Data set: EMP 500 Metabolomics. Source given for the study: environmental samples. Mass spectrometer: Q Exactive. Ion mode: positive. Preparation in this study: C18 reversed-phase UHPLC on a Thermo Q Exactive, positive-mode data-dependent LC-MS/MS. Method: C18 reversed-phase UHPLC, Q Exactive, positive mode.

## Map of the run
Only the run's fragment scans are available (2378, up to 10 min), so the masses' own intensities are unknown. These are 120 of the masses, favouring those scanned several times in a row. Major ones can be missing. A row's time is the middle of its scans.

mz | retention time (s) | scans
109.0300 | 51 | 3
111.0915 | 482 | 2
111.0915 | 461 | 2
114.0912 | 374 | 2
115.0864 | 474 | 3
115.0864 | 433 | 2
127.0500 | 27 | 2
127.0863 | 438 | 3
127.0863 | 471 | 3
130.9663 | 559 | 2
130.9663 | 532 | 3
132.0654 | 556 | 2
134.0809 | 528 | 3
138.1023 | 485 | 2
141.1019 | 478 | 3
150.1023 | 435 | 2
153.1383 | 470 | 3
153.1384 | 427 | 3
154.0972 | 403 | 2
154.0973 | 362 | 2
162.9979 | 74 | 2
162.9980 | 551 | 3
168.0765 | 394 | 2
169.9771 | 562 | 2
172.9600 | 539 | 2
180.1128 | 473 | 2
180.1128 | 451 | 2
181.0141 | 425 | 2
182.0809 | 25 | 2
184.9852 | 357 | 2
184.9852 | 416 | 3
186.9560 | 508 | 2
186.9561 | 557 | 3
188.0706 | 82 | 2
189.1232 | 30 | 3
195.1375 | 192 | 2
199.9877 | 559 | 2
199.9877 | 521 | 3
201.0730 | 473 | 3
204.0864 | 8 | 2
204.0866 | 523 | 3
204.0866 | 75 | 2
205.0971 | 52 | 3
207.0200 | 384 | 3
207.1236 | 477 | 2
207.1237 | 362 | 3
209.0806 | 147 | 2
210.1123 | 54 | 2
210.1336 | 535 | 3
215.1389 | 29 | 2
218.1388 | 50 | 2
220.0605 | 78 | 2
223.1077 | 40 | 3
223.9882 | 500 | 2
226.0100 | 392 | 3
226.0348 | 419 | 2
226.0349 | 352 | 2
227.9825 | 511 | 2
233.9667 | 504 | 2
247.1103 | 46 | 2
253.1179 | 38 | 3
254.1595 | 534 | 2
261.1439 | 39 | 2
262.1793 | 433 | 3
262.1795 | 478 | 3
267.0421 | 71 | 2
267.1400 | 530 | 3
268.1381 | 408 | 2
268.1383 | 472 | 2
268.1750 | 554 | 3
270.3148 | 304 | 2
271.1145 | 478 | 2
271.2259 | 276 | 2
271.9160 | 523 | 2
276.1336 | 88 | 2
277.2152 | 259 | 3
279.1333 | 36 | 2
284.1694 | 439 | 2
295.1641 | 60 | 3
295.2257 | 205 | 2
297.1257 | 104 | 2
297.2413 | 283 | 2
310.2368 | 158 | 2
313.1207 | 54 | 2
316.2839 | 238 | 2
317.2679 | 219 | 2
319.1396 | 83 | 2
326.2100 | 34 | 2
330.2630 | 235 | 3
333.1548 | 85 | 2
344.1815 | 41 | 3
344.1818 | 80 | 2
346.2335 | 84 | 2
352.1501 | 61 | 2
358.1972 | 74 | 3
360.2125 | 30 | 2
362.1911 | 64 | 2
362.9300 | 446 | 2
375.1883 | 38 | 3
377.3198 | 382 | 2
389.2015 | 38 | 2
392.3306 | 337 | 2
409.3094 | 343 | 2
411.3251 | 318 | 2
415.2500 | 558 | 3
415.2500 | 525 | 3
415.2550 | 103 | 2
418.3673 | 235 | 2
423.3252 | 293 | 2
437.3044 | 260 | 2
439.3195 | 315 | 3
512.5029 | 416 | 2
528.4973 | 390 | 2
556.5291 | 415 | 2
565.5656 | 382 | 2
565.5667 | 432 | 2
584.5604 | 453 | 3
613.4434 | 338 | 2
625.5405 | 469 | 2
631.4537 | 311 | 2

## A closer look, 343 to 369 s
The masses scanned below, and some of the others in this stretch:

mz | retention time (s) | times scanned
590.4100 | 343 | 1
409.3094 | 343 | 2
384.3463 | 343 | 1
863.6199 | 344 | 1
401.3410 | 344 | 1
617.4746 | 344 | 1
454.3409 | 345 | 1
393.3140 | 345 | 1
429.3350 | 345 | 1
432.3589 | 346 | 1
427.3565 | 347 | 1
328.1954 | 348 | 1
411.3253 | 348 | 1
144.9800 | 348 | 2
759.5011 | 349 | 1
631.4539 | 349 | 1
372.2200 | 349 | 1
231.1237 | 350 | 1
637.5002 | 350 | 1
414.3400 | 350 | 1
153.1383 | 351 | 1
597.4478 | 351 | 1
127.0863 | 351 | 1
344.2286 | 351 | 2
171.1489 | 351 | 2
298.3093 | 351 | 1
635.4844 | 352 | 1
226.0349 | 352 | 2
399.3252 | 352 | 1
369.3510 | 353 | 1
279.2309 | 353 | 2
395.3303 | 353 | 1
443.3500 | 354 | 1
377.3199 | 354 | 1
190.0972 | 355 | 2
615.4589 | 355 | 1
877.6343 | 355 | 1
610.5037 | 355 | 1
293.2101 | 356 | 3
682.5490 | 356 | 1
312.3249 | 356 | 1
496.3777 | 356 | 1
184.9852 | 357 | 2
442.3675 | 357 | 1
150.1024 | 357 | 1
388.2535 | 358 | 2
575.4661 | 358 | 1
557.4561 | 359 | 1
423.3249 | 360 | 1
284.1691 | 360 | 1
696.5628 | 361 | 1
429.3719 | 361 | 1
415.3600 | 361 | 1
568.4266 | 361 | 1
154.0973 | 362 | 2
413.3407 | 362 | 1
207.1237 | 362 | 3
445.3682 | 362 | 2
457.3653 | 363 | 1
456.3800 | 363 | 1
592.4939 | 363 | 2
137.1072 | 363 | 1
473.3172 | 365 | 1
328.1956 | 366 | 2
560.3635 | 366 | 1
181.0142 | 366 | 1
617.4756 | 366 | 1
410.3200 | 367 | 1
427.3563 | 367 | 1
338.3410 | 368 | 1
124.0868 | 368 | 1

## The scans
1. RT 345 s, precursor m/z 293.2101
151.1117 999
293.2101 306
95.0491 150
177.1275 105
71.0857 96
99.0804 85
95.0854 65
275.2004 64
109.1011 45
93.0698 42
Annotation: Composition C18H29O3+; not identified further.
Peaks: 71.0857 = C5H11+; 93.0698 = C7H9+; 95.0491 = C6H7O+; 95.0854 = C7H11+; 99.0804 = C6H11O+; 109.1011 = C8H13+; 151.1117 = C10H15O+; 177.1275 = C12H17O+; 275.2004 = C18H27O2+ (loss of H2O); 293.2101 = C18H29O3+ (precursor)

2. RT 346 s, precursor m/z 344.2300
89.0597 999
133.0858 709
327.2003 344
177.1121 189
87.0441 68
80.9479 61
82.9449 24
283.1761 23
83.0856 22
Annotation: Best structure, with high confidence: heptaethylene glycol, OCCOCCOCCOCCOCCOCCOCCO (C14H30O8, [M+NH4]+).
Candidates for C14H30O8 [M+NH4]+, with the chance of each: heptaethylene glycol, OCCOCCOCCOCCOCCOCCOCCO: 0.96; not listed: 0.04
Peaks: 87.0441 = C4H7O2+; 89.0597 = C4H9O2+ (piece *CCOCCO); 133.0858 = C6H13O3+ (piece *CCOCCOCCO); 177.1121 = C8H17O4+ (piece *CCOCCOCCOCCO); 327.2003 = C14H31O8+ (loss of NH3)

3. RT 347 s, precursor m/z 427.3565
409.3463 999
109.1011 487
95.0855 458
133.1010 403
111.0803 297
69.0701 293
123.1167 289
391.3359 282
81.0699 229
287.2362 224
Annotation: Composition C29H47O2+; not identified further.
Peaks: 69.0701 = C5H9+; 81.0699 = C6H9+; 95.0855 = C7H11+; 109.1011 = C8H13+; 111.0803 = C7H11O+; 123.1167 = C9H15+; 133.1010 = C10H13+; 287.2362 = C20H31O+; 391.3359 = C29H43+ (loss of 2 H2O); 409.3463 = C29H45O+ (loss of H2O)

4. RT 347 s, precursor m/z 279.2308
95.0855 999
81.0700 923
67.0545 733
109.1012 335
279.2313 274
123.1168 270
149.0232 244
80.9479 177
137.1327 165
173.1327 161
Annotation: Composition C18H31O2+; not identified further.
Peaks: 67.0545 = C5H7+; 81.0700 = C6H9+; 95.0855 = C7H11+; 109.1012 = C8H13+; 123.1168 = C9H15+; 137.1327 = C10H17+; 279.2313 = C18H31O2+ (precursor)

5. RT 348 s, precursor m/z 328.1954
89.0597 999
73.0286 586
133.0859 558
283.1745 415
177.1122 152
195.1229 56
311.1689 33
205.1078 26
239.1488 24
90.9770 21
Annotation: Likely O=COCCOCCOCCOCCOCCOCCO (C13H26O8, [M+NH4]+). Class: Carboxylic acids and derivatives.
Candidates for C13H26O8 [M+NH4]+, with the chance of each: O=COCCOCCOCCOCCOCCOCCO: 0.75; not listed: 0.25
Peaks: 73.0286 = C3H5O2+; 89.0597 = C4H9O2+ (piece *CCOCCO); 133.0859 = C6H13O3+ (piece *CCOCCOCCO); 177.1122 = C8H17O4+ (piece *CCOCCOCCOCCO); 195.1229 = C8H19O5+; 283.1745 = C12H27O7+ (loss of CH3NO)

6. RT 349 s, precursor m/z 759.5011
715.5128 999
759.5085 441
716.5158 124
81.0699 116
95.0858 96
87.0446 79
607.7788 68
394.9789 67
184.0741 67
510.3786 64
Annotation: Precursor loses CO2 to 715.5128. Small ions: 95.0858 C7H11+, 87.0446 C4H7O2+, 81.0699 C6H9+.

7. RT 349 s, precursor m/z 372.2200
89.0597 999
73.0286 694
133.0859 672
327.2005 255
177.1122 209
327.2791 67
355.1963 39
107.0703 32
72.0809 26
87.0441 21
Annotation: Ion C15H34NO9+, likely [M+NH4]+ of C15H30O9; structure open.
Candidates for C15H30O9 [M+NH4]+, with the chance of each: O=COCCOCCOCCOCCOCCOCCOCCO (in silico): 0.22; O=C(O)CCOCCOCCOCCOCCOCCOCCO: 0.05; not listed: 0.73
Peaks: 73.0286 = C3H5O2+; 89.0597 = C4H9O2+; 133.0859 = C6H13O3+; 177.1122 = C8H17O4+; 327.2005 = C14H31O8+ (loss of CH3NO)

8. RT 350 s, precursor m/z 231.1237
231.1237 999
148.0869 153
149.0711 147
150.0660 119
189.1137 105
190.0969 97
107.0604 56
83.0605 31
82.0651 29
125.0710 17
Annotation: Composition C12H15N4O+; not identified further.
Peaks: 82.0651 = C5H8N+; 83.0605 = C4H7N2+; 107.0604 = C6H7N2+; 125.0710 = C6H9N2O+; 148.0869 = C8H10N3+ (loss of C4H5NO); 149.0711 = C8H9N2O+ (loss of C4H6N2); 150.0660 = C7H8N3O+ (loss of C5H7N); 189.1137 = C10H13N4+ (loss of C2H2O); 190.0969 = C10H12N3O+ (loss of C2H3N); 231.1237 = C12H15N4O+ (precursor)

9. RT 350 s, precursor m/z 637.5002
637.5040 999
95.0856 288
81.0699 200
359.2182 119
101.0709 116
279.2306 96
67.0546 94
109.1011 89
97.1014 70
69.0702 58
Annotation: Small ions: 109.1011 C8H13+, 101.0709 C4H9N2O+, 97.1014 C7H13+, 95.0856 C7H11+, 81.0699 C6H9+, 69.0702 C5H9+, 67.0546 C5H7+.

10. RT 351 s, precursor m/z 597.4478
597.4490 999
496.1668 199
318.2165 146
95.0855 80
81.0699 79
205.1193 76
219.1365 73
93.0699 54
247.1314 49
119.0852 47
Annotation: Ion formula probably C36H62NaO5+. This ion alone may not settle the call.
Peaks: 81.0699 = C6H9+; 93.0699 = C7H9+; 95.0855 = C7H11+; 119.0852 = C9H11+; 205.1193 = C11H18NaO2+; 597.4490 = C36H62NaO5+ (precursor)

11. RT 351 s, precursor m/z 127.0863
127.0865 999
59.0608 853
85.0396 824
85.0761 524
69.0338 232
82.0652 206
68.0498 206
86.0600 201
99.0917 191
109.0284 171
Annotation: Ion C6H11N2O+, likely [M+H]+ of C6H10N2O; structure open.
Candidates for C6H10N2O [M+H]+, with the chance of each: 2,4-dimethyl-4,5-dihydro-1H-pyrimidin-6-one, CC1=NC(C)CC(=O)N1: 0.51; 2,5-dimethyl-4,5-dihydro-1H-pyrimidin-6-one, CC1=NCC(C)C(=O)N1: 0.12; 2-methyl-1,4,5,6-tetrahydro-1,3-diazepin-7-one, CC1=NCCCC(=O)N1: 0.05; not listed: 0.32
Peaks: 59.0608 = C2H7N2+ (loss of C4H4O); 68.0498 = C4H6N+ (loss of C2H5NO); 69.0338 = C4H5O+ (loss of C2H6N2); 82.0652 = C5H8N+ (loss of CH3NO); 85.0396 = C3H5N2O+ (loss of C3H6); 85.0761 = C4H9N2+ (loss of C2H2O); 86.0600 = C4H8NO+ (loss of C2H3N); 99.0917 = C5H11N2+ (loss of CO); 127.0865 = C6H11N2O+ (precursor)

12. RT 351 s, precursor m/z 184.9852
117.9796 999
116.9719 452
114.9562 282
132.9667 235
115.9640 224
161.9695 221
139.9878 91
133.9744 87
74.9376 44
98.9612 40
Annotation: Likely inorganic or metal-containing ion.

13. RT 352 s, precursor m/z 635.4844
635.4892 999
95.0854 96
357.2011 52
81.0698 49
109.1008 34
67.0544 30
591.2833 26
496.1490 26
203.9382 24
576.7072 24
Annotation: Small ions: 109.1008 C8H13+, 95.0854 C7H11+, 81.0698 C6H9+, 67.0544 C5H7+. Ranked ion formulas (unconfirmed): C33H67N2O9+ 0.10.

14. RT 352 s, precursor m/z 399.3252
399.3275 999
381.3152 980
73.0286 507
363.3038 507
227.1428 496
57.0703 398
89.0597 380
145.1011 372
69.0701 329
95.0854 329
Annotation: Composition C27H43O2+; not identified further.
Candidates, with the chance of each: CC(C)CCCC(C)C1CCC2C3C(O)C=C4CC(=O)CCC4(C)C3CC(O)C12C as [M+H-H2O]+: 0.24; CC(C)CCCC(C)C1CCC2C3=CCC4CC(=O)CCC4(C)C3C(=O)CC21C as [M+H]+: 0.07; Calcitriol, C=C1C(=CC=C2CCCC3(C)C2CCC3C(C)CCCC(C)(C)O)CC(O)CC1O as [M+H-H2O]+: 0.06; 9,10-seco-5,7,10(19),22-cholestatetraene-1,3-diol, C=C1C(=CC=C2CCCC3(C)C2CCC3C(C)C=CCC(C)C)CC(O)CC1O as [M+H]+: 0.06; C=C1CCC(O)CC1=CC=C1CCCC2(C)C1C(=O)CC2C(C)CCCC(C)C as [M+H]+: 0.05; not listed: 0.52
Peaks: 57.0703 = C4H9+; 69.0701 = C5H9+; 73.0286 = C3H5O2+; 95.0854 = C7H11+; 145.1011 = C11H13+; 227.1428 = C16H19O+; 363.3038 = C27H39+ (loss of 2 H2O); 381.3152 = C27H41O+ (loss of H2O); 399.3275 = C27H43O2+ (precursor)

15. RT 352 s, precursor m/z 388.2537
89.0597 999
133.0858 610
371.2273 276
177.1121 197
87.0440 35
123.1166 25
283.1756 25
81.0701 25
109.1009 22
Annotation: Best structure, with high confidence: Octaethylene glycol, OCCOCCOCCOCCOCCOCCOCCOCCO (C16H34O9, [M+NH4]+).
Candidates for C16H34O9 [M+NH4]+, with the chance of each: Octaethylene glycol, OCCOCCOCCOCCOCCOCCOCCOCCO: 0.91; not listed: 0.09
Peaks: 89.0597 = C4H9O2+ (piece *CCOCCO); 133.0858 = C6H13O3+ (piece *CCOCCOCCO); 177.1121 = C8H17O4+ (piece *CCOCCOCCOCCO); 371.2273 = C16H35O9+ (loss of NH3)

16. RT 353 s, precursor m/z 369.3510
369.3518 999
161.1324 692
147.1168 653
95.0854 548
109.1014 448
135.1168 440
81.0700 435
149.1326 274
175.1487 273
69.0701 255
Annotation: Composition C27H45+; not identified further. Class: Steroids and steroid derivatives.
Peaks: 69.0701 = C5H9+; 81.0700 = C6H9+; 95.0854 = C7H11+; 109.1014 = C8H13+; 135.1168 = C10H15+; 147.1168 = C11H15+; 149.1326 = C11H17+; 161.1324 = C12H17+; 175.1487 = C13H19+; 369.3518 = C27H45+ (precursor)

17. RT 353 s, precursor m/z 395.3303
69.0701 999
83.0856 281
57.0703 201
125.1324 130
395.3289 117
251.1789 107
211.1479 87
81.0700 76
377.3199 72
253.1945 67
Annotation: Composition C28H43O+; not identified further.
Peaks: 57.0703 = C4H9+; 69.0701 = C5H9+; 81.0700 = C6H9+; 83.0856 = C6H11+; 125.1324 = C9H17+; 211.1479 = C16H19+; 251.1789 = C19H23+; 253.1945 = C19H25+; 377.3199 = C28H41+ (loss of H2O); 395.3289 = C28H43O+ (precursor)

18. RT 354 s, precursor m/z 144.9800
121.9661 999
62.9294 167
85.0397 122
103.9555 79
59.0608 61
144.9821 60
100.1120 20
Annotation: Likely inorganic or metal-containing ion. This scan alone may not settle the call.

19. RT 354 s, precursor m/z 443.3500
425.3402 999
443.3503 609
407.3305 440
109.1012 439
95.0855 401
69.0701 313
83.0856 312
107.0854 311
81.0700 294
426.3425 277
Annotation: Composition C29H47O3+; not identified further. Class: Steroids and steroid derivatives.
Candidates for C29H46O3 [M+H]+, with the chance of each: 7-dehydroporiferasterol peroxide, CCC(C=CC(C)C1CCC2C1(C)CCC1C23C=CC2(CC(O)CCC12C)OO3)C(C)C: 0.10; not listed: 0.90
Peaks: 69.0701 = C5H9+; 81.0700 = C6H9+; 83.0856 = C6H11+; 95.0855 = C7H11+; 107.0854 = C8H11+; 109.1012 = C8H13+; 407.3305 = C29H43O+ (loss of 2 H2O); 425.3402 = C29H45O2+ (loss of H2O); 443.3503 = C29H47O3+ (precursor)

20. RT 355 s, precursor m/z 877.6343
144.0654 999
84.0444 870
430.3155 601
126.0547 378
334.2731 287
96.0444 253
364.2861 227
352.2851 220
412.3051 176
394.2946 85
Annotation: Small ions: 144.0654 C6H10NO3+, 84.0444 C4H6NO+. Commonly read as 84.0444 (glutamate or glutamine fragment), though other structures fit.

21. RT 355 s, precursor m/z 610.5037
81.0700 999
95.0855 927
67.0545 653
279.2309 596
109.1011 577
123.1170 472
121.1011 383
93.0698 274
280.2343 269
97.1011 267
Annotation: A weak lead: FA 36:4;O4, C36H64O6, [M+NH4]+.
Peaks: 67.0545 = C5H7+; 81.0700 = C6H9+; 93.0698 = C7H9+; 95.0855 = C7H11+; 97.1011 = C7H13+; 109.1011 = C8H13+; 121.1011 = C9H13+; 123.1170 = C9H15+; 279.2309 = C18H31O2+

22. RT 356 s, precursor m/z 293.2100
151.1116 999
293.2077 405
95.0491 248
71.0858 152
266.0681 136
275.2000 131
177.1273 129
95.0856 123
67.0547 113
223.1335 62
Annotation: Composition C18H29O3+; not identified further.
Peaks: 67.0547 = C5H7+; 71.0858 = C5H11+; 95.0491 = C6H7O+; 95.0856 = C7H11+; 151.1116 = C10H15O+; 177.1273 = C12H17O+; 223.1335 = C13H19O3+ (loss of C5H10); 275.2000 = C18H27O2+ (loss of H2O); 293.2077 = C18H29O3+ (precursor)

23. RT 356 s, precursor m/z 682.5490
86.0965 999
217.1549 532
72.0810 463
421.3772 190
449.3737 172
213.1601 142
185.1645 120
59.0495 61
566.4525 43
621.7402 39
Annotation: Ion C37H72N5O6+, likely [M+NH4]+ of C37H68N4O6; structure open.
Peaks: 59.0495 = C3H7O+; 72.0810 = C4H10N+; 86.0965 = C5H12N+; 185.1645 = C10H21N2O+; 213.1601 = C11H21N2O2+; 217.1549 = C10H21N2O3+; 449.3737 = C27H49N2O3+; 566.4525 = C32H60N3O5+

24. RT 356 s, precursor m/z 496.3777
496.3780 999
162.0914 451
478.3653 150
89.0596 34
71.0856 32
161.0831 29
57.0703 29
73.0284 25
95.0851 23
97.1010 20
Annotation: Ion formula probably C32H50NO3+.
Peaks: 57.0703 = C4H9+; 71.0856 = C5H11+; 73.0284 = C3H5O2+; 95.0851 = C7H11+; 97.1010 = C7H13+; 162.0914 = C10H12NO+; 478.3653 = C32H48NO2+ (loss of H2O); 496.3780 = C32H50NO3+ (precursor)

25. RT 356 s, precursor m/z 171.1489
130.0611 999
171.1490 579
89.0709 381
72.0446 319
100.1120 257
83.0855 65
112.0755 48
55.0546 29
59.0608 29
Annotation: Ion C9H19N2O+, likely [M+H]+ of C9H18N2O; structure open.

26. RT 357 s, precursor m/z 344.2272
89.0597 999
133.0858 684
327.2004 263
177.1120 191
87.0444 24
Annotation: Best structure, with high confidence: heptaethylene glycol, OCCOCCOCCOCCOCCOCCOCCO (C14H30O8, [M+NH4]+).
Candidates for C14H30O8 [M+NH4]+, with the chance of each: heptaethylene glycol, OCCOCCOCCOCCOCCOCCOCCO: 0.96; not listed: 0.04
Peaks: 89.0597 = C4H9O2+ (piece *CCOCCO); 133.0858 = C6H13O3+ (piece *CCOCCOCCO); 177.1120 = C8H17O4+ (piece *CCOCCOCCOCCO); 327.2004 = C14H31O8+ (loss of NH3)

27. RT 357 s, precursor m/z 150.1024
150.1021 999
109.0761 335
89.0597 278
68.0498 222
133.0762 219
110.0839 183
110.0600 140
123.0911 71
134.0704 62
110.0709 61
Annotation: Composition C8H12N3+; not identified further.
Peaks: 68.0498 = C4H6N+ (loss of C4H6N2); 109.0761 = C6H9N2+ (loss of C2H3N); 110.0709 = C5H8N3+ (loss of C3H4); 123.0911 = C7H11N2+ (loss of HCN); 133.0762 = C8H9N2+ (loss of NH3); 134.0704 = C7H8N3+ (loss of CH4); 150.1021 = C8H12N3+ (precursor)

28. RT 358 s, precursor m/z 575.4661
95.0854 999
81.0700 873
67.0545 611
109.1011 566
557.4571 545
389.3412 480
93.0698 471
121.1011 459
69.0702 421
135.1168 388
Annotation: Elutes with scan 21, and together they fit one molecule, C36H64O6, as [M+NH4]+ there and [M+H-H2O]+ here. That would make the ion C36H63O5+.
Peaks: 67.0545 = C5H7+; 69.0702 = C5H9+; 81.0700 = C6H9+; 93.0698 = C7H9+; 95.0854 = C7H11+; 109.1011 = C8H13+; 121.1011 = C9H13+; 135.1168 = C10H15+; 389.3412 = C26H45O2+; 557.4571 = C36H61O4+ (loss of H2O)

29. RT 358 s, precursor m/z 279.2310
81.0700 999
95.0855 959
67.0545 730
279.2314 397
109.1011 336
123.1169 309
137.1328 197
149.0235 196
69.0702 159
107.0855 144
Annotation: Composition C18H31O2+; not identified further.
Peaks: 67.0545 = C5H7+; 69.0702 = C5H9+; 81.0700 = C6H9+; 95.0855 = C7H11+; 107.0855 = C8H11+; 109.1011 = C8H13+; 123.1169 = C9H15+; 137.1328 = C10H17+; 279.2314 = C18H31O2+ (precursor)

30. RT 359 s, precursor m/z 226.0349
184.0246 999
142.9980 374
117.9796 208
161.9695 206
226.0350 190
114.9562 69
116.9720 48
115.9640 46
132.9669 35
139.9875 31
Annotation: Likely inorganic or metal-containing ion. This scan alone may not settle the call.

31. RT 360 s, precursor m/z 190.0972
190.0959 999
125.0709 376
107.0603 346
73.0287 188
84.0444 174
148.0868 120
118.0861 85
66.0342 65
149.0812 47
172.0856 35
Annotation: Ion C10H12N3O+, likely [M+H]+ of C10H11N3O; structure open.
Candidates for C10H11N3O [M+H]+, with the chance of each: Cc1cc(C)n2c(=O)cc(C)nc2n1 (in silico): 0.12; not listed: 0.88
Peaks: 66.0342 = C4H4N+; 84.0444 = C4H6NO+; 107.0603 = C6H7N2+ (loss of C4H5NO); 125.0709 = C6H9N2O+ (loss of C4H3N); 148.0868 = C8H10N3+ (loss of C2H2O); 190.0959 = C10H12N3O+ (precursor)

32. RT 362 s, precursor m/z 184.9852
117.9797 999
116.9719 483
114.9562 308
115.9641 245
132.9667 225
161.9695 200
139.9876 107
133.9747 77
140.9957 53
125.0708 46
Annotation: Likely inorganic or metal-containing ion.

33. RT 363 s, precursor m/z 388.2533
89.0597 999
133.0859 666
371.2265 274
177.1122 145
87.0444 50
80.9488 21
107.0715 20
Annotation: Best structure, with high confidence: Octaethylene glycol, OCCOCCOCCOCCOCCOCCOCCOCCO (C16H34O9, [M+NH4]+).
Candidates for C16H34O9 [M+NH4]+, with the chance of each: Octaethylene glycol, OCCOCCOCCOCCOCCOCCOCCOCCO: 0.91; not listed: 0.09
Peaks: 87.0444 = C4H7O2+; 89.0597 = C4H9O2+ (piece *CCOCCO); 133.0859 = C6H13O3+ (piece *CCOCCOCCO); 177.1122 = C8H17O4+ (piece *CCOCCOCCOCCO); 371.2265 = C16H35O9+ (loss of NH3)

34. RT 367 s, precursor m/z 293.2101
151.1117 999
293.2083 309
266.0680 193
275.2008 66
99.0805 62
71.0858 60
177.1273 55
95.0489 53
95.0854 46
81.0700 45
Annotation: Composition C18H29O3+; not identified further.
Peaks: 71.0858 = C5H11+; 81.0700 = C6H9+; 95.0489 = C6H7O+; 95.0854 = C7H11+; 99.0805 = C6H11O+; 151.1117 = C10H15O+; 177.1273 = C12H17O+; 275.2008 = C18H27O2+ (loss of H2O); 293.2083 = C18H29O3+ (precursor)

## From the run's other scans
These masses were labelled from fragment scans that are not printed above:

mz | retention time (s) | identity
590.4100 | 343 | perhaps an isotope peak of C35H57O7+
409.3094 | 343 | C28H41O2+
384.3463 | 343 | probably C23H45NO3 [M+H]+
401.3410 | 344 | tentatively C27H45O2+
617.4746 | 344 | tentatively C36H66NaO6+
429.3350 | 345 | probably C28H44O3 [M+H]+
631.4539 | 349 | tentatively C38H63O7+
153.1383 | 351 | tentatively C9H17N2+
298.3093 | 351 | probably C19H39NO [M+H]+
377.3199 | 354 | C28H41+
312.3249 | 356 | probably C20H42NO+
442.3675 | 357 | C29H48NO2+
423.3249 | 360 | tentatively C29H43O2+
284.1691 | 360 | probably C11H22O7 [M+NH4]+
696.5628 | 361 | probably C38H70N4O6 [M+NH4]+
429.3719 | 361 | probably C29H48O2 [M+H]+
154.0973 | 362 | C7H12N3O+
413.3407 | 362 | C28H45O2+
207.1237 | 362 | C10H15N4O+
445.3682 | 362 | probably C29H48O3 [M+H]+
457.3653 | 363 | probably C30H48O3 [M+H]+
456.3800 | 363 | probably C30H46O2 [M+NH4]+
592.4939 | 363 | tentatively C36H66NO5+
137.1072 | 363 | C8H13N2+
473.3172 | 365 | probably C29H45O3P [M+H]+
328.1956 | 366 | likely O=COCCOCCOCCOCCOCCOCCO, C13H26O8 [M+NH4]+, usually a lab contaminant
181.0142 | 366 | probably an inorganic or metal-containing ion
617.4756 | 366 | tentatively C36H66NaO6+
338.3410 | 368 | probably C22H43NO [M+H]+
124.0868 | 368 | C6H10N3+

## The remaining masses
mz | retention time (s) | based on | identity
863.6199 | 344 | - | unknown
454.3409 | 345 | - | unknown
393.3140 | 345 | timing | probably [M+H-2H2O]+ of the molecule that gives 429.3350 (C28H44O3)
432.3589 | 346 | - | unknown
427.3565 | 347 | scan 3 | C29H47O2+
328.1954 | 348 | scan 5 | likely O=COCCOCCOCCOCCOCCOCCO, C13H26O8 [M+NH4]+, usually a lab contaminant
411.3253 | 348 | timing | probably [M+H-H2O]+ of the molecule that gives 429.3350 (C28H44O3)
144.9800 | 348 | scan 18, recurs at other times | probably an inorganic or metal-containing ion (perhaps background, or a peak's tail)
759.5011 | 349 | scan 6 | unknown
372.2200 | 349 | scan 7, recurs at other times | probably C15H30O9 [M+NH4]+ (perhaps background, or a peak's tail)
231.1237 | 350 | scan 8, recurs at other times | C12H15N4O+ (perhaps background, or a peak's tail)
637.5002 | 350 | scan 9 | unknown
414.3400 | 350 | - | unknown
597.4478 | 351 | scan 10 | tentatively C36H62NaO5+
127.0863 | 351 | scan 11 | probably C6H10N2O [M+H]+
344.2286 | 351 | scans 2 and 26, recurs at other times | heptaethylene glycol, C14H30O8 [M+NH4]+, usually a lab contaminant (perhaps background, or a peak's tail)
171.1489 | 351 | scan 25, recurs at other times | probably C9H18N2O [M+H]+ (perhaps background, or a peak's tail)
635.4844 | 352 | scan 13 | unknown
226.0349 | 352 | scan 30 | probably an inorganic or metal-containing ion
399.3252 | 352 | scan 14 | C27H43O2+
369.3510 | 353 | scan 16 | C27H45+
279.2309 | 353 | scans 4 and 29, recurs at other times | C18H31O2+ (perhaps background, or a peak's tail)
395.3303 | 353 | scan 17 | C28H43O+
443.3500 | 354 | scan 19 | C29H47O3+
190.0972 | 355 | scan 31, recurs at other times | probably C10H11N3O [M+H]+ (perhaps background, or a peak's tail)
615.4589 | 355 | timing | probably [M+Na]+ of the molecule that gives 610.5037 (tentatively FA 36:4;O4)
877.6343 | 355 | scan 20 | unknown
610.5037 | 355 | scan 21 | tentatively FA 36:4;O4, C36H64O6 [M+NH4]+
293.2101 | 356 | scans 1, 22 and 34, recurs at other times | C18H29O3+ (perhaps background, or a peak's tail)
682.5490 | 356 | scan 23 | probably C37H68N4O6 [M+NH4]+
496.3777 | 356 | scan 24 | tentatively C32H50NO3+
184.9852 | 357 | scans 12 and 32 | probably an inorganic or metal-containing ion
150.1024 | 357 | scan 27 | C8H12N3+
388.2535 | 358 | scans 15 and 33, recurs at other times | Octaethylene glycol, C16H34O9 [M+NH4]+, usually a lab contaminant (perhaps background, or a peak's tail)
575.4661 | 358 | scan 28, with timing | probably [M+H-H2O]+ of the molecule that gives 610.5037 (tentatively FA 36:4;O4)
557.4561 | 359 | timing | probably [M+H-2H2O]+ of the molecule that gives 610.5037 (tentatively FA 36:4;O4)
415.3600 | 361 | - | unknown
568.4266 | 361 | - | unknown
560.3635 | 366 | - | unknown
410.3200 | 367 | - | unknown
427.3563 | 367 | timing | probably [M+H-H2O]+ of the molecule that gives 445.3682 (C29H48O3)

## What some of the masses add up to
- At 345 s, 3 masses probably come from one molecule, C28H44O3: 429.3350 [M+H]+, 411.3253 [M+H-H2O]+ and 393.3140 [M+H-2H2O]+.
- At 355 s, 4 masses probably come from one molecule, tentatively FA 36:4;O4 (C36H64O6): 610.5037 [M+NH4]+, 615.4589 [M+Na]+, 575.4661 [M+H-H2O]+ and 557.4561 [M+H-2H2O]+.
- At 362 s, 2 masses probably come from one molecule, C29H48O3: 445.3682 [M+H]+ and 427.3563 [M+H-H2O]+.